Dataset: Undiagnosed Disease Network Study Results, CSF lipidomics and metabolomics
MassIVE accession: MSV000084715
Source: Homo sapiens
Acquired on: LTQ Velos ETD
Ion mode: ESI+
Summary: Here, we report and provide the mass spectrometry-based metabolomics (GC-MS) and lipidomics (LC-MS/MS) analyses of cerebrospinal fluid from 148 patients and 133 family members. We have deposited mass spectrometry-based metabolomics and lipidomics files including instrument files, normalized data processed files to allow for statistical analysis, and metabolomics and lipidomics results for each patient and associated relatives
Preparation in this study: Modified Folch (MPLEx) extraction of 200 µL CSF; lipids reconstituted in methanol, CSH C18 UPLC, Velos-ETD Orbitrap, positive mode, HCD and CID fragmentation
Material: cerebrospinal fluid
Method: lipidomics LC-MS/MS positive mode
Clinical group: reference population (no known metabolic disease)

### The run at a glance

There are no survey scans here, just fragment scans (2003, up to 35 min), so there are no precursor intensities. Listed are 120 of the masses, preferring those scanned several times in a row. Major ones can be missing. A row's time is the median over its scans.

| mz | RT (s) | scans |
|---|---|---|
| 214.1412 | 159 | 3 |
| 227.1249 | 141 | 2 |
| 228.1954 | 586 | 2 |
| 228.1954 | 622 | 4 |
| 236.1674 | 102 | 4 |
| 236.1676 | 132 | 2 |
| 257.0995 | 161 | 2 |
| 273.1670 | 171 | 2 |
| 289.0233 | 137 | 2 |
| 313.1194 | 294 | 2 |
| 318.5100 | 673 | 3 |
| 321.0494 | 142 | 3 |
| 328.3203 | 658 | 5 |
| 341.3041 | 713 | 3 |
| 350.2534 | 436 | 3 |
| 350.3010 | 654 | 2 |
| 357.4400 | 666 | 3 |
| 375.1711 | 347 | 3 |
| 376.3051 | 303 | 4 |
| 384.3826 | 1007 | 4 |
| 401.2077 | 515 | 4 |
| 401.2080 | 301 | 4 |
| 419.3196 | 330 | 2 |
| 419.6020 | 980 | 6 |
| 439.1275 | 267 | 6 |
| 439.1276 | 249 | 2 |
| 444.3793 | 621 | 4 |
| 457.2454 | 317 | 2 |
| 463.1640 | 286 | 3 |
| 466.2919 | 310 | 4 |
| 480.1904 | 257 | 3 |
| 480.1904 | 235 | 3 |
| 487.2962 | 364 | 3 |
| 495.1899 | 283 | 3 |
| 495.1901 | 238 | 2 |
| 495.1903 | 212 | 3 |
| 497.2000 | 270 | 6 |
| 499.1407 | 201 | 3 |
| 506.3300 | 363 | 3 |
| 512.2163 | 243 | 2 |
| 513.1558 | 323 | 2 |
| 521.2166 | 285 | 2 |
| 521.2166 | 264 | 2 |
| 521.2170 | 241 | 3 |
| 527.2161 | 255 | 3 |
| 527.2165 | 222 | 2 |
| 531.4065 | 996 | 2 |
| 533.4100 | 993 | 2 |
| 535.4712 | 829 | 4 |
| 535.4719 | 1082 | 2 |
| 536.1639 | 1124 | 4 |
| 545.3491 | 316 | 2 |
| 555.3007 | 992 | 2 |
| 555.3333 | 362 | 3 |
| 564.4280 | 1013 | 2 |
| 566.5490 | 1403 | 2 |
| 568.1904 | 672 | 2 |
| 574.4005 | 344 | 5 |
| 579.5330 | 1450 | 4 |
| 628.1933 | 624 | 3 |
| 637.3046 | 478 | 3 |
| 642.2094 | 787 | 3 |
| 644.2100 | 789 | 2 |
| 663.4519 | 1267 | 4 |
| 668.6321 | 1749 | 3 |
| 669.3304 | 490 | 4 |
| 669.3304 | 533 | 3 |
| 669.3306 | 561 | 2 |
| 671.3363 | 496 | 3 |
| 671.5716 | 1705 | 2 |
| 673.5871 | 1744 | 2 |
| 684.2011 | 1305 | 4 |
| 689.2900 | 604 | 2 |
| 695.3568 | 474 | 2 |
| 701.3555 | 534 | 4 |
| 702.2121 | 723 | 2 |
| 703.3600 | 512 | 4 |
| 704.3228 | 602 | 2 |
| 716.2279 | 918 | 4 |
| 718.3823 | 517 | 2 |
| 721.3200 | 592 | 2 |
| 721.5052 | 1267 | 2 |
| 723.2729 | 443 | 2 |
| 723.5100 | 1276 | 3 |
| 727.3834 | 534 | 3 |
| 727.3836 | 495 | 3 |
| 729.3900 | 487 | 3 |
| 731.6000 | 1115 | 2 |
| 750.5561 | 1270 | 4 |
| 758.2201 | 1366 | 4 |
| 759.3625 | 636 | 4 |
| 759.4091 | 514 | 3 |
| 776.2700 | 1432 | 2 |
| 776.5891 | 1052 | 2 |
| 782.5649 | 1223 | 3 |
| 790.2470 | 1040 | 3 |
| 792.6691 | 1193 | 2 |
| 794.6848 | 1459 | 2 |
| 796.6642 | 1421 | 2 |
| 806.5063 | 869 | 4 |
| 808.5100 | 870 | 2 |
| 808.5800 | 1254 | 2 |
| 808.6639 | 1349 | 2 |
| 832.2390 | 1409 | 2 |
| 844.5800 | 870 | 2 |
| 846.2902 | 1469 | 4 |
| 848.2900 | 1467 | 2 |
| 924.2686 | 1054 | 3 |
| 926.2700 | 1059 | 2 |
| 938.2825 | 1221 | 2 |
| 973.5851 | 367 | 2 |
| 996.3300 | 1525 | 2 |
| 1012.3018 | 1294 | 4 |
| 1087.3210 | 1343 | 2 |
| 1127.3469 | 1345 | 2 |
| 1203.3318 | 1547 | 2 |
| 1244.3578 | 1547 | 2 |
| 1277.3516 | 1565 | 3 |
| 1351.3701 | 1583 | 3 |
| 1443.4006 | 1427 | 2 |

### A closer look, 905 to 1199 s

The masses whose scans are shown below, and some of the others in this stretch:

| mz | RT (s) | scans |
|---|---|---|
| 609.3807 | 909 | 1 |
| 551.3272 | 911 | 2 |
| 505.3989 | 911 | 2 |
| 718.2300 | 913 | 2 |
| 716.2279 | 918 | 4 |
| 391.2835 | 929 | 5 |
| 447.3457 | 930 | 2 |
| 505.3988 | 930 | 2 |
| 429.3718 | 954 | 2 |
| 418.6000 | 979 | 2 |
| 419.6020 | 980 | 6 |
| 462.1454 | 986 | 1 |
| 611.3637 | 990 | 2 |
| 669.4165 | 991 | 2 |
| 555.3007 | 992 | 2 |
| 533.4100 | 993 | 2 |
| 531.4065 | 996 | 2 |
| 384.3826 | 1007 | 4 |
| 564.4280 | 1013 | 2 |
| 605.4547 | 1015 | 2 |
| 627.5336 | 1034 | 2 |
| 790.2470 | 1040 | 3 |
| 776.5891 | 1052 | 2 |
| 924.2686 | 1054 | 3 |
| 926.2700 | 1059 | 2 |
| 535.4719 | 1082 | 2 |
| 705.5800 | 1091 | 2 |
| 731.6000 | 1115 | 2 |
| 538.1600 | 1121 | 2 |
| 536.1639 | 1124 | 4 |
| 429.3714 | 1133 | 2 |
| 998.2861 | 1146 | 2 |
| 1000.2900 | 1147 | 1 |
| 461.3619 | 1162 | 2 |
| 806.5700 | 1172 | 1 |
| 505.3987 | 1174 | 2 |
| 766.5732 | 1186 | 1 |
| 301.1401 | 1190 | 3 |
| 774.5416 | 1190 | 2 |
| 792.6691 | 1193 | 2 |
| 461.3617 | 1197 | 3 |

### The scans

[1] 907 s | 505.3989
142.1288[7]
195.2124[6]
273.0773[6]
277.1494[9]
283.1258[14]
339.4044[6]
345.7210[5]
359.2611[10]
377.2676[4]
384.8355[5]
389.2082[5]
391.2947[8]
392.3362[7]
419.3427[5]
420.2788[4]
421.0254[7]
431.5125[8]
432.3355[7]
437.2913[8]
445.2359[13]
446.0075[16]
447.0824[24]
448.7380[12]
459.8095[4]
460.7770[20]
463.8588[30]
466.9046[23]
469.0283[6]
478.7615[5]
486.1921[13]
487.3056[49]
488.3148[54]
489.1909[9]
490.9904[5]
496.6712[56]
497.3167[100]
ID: Best ion formula, uncertain: C30H53N2O4+. A better scan would help confirm this. Some main peaks are unassigned, so the spectrum may be mixed.

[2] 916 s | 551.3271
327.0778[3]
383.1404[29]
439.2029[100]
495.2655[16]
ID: Losses from the precursor: C4H8 to 495.2655. Assigned product ions: 495.2655 C30H40O4P+, 439.2029 C26H32O4P+, 383.1404 C22H24O4P+. [M+H]+ of C34H47O4P; best candidate, uncertain: bis(2,4-ditert-butylphenyl) phenyl phosphate, CC(C)(C)c1ccc(OP(=O)(Oc2ccccc2)Oc2ccc(C(C)(C)C)cc2C(C)(C)C)c(C(C)(C)C)c1. Likely class: Organic phosphoric acids and derivatives.
Structure candidates for C34H47O4P [M+H]+, most likely first:
bis(2,4-ditert-butylphenyl) phenyl phosphate, CC(C)(C)c1ccc(OP(=O)(Oc2ccccc2)Oc2ccc(C(C)(C)C)cc2C(C)(C)C)c(C(C)(C)C)c1 (55%)
none of these (45%)

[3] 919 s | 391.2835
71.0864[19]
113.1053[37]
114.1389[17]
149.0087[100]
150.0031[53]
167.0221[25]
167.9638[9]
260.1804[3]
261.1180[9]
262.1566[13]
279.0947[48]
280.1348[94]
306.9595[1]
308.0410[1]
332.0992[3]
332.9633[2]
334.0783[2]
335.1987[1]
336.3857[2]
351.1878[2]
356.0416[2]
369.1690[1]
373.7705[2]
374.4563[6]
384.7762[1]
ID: Best ion formula, uncertain: C24H39O4+. Some main peaks are unassigned, so the spectrum may be mixed.

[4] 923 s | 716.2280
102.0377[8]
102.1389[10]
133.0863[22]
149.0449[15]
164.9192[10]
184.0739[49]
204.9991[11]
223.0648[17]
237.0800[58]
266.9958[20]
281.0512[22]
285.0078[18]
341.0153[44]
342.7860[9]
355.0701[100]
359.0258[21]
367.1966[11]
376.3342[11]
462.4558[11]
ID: By mass alone: 149.0449 C5H9O5+, 133.0863 C6H13O3+. Possible markers: 133.0863 (polyethylene glycol unit). No formula scored well. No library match.

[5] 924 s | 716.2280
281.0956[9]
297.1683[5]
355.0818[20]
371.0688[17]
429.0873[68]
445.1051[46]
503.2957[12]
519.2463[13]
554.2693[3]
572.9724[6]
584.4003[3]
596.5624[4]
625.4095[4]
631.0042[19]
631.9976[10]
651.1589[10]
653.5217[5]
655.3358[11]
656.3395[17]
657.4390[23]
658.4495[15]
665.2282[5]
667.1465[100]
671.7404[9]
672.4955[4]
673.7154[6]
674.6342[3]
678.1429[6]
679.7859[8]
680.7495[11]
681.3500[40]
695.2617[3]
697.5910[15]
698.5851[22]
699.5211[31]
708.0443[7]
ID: Likely siloxane background ion. A better scan would help confirm this.

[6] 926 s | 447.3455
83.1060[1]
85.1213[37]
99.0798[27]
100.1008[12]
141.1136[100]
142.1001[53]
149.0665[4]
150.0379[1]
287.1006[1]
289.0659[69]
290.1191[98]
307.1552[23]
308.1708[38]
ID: Best ion formula, uncertain: C28H47O4+. A better scan would help confirm this. Some main peaks are unassigned, so the spectrum may be mixed.

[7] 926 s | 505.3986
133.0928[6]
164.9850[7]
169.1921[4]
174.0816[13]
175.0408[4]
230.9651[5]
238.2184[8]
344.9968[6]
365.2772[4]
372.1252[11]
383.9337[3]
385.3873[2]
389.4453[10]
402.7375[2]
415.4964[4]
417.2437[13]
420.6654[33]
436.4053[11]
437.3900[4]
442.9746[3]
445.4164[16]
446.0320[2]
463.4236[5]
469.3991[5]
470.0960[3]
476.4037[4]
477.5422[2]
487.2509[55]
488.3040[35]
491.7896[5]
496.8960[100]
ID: Best ion formula, uncertain: C30H53N2O4+. A better scan would help confirm this. Some main peaks are unassigned, so the spectrum may be mixed.

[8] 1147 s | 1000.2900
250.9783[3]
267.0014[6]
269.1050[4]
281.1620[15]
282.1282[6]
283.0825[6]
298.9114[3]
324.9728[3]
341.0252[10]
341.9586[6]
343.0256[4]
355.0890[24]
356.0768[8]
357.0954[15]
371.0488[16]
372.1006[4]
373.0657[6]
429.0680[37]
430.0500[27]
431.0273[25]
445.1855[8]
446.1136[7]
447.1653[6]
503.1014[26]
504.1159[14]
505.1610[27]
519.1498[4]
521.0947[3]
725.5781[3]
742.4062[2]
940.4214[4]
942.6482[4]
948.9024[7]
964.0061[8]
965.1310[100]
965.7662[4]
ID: Likely siloxane background ion. A better scan would help confirm this.

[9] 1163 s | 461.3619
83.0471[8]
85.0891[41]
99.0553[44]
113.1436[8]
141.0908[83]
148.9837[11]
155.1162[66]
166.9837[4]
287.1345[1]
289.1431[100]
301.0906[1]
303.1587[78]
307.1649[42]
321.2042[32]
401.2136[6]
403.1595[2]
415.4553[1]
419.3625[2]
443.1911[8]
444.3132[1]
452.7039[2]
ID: Composition C29H49O4+; not identified further. A better scan would help confirm this. Some main peaks are unassigned, so the spectrum may be mixed.

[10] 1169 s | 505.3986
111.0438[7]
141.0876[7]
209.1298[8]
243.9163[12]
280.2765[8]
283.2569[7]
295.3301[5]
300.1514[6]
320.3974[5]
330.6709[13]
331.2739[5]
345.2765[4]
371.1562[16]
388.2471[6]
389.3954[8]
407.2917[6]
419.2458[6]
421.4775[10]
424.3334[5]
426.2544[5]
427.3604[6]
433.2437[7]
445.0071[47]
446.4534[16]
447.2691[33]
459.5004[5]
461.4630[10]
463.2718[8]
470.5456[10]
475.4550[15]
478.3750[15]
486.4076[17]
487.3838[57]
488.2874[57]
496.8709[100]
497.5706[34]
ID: Best ion formula, uncertain: C30H53N2O4+. A better scan would help confirm this. Some main peaks are unassigned, so the spectrum may be mixed.

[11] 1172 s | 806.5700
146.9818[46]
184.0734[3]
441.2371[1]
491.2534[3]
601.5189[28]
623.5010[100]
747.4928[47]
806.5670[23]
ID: Best ion formula, uncertain: C46H81NO8P+. A better scan would help confirm this.

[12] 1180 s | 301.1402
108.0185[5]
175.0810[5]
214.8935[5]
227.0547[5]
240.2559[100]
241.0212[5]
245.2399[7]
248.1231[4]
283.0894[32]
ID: Composition C16H22NaO4+; not identified further. Another ion of the same compound would help confirm this.

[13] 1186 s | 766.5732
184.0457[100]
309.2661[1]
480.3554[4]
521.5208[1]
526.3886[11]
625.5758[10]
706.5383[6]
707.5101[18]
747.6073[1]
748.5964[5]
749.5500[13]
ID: Losses from the precursor: NH3 to 749.5500. Best ion formula, uncertain: C44H81NO7P+. A better scan would help confirm this.

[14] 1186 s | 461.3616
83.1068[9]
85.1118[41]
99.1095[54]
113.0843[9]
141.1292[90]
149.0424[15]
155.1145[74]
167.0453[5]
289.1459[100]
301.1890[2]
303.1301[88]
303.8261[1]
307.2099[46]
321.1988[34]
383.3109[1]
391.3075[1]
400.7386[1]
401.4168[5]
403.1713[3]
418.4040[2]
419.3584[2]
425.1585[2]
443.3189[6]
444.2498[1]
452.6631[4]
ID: Composition C29H49O4+; not identified further. A better scan would help confirm this. Some main peaks are unassigned, so the spectrum may be mixed.

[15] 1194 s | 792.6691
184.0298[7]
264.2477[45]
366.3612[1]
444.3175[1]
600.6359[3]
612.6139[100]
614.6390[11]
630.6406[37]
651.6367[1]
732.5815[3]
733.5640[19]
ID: Composition C48H90NO7+; not identified further. A better scan would help confirm this.

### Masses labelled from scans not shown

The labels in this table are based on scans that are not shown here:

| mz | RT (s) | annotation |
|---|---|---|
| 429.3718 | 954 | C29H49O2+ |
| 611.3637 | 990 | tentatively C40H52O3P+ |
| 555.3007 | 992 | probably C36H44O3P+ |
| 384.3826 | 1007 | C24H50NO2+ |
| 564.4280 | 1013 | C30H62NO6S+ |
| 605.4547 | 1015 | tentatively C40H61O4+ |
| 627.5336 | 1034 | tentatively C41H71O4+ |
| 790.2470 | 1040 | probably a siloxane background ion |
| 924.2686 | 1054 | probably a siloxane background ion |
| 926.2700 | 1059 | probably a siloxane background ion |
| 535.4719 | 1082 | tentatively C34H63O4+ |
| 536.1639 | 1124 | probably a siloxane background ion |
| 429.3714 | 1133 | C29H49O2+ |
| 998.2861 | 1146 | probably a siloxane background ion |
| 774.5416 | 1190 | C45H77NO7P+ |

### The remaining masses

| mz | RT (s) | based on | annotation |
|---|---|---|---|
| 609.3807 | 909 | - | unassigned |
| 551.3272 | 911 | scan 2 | tentatively bis(2,4-ditert-butylphenyl) phenyl phosphate, C34H47O4P [M+H]+, usually a lab contaminant |
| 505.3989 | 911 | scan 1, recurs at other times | tentatively C30H53N2O4+ (the spectrum may be mixed) (perhaps background, or a peak's tail) |
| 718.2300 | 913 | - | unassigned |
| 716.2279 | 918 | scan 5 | probably a siloxane background ion |
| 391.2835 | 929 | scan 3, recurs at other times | tentatively C24H39O4+ (the spectrum may be mixed) (perhaps background, or a peak's tail) |
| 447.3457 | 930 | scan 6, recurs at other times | tentatively C28H47O4+ (the spectrum may be mixed) (perhaps background, or a peak's tail) |
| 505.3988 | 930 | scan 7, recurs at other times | tentatively C30H53N2O4+ (the spectrum may be mixed) (perhaps background, or a peak's tail) |
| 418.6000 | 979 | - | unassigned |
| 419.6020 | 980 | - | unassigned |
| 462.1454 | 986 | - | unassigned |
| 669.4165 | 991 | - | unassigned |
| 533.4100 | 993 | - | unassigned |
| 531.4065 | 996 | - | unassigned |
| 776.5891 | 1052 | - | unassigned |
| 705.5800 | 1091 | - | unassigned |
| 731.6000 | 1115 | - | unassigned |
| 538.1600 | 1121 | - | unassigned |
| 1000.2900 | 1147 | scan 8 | probably a siloxane background ion |
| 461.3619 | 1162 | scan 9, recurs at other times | probably C29H49O4+ (the spectrum may be mixed) (perhaps background, or a peak's tail) |
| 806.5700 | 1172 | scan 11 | tentatively C46H81NO8P+ |
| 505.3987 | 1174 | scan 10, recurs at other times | tentatively C30H53N2O4+ (the spectrum may be mixed) (perhaps background, or a peak's tail) |
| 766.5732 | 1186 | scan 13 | tentatively C44H81NO7P+ |
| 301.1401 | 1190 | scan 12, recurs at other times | probably C16H22NaO4+ (perhaps background, or a peak's tail) |
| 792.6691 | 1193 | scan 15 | probably C48H90NO7+ |
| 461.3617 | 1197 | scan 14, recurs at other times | probably C29H49O4+ (the spectrum may be mixed) (perhaps background, or a peak's tail) |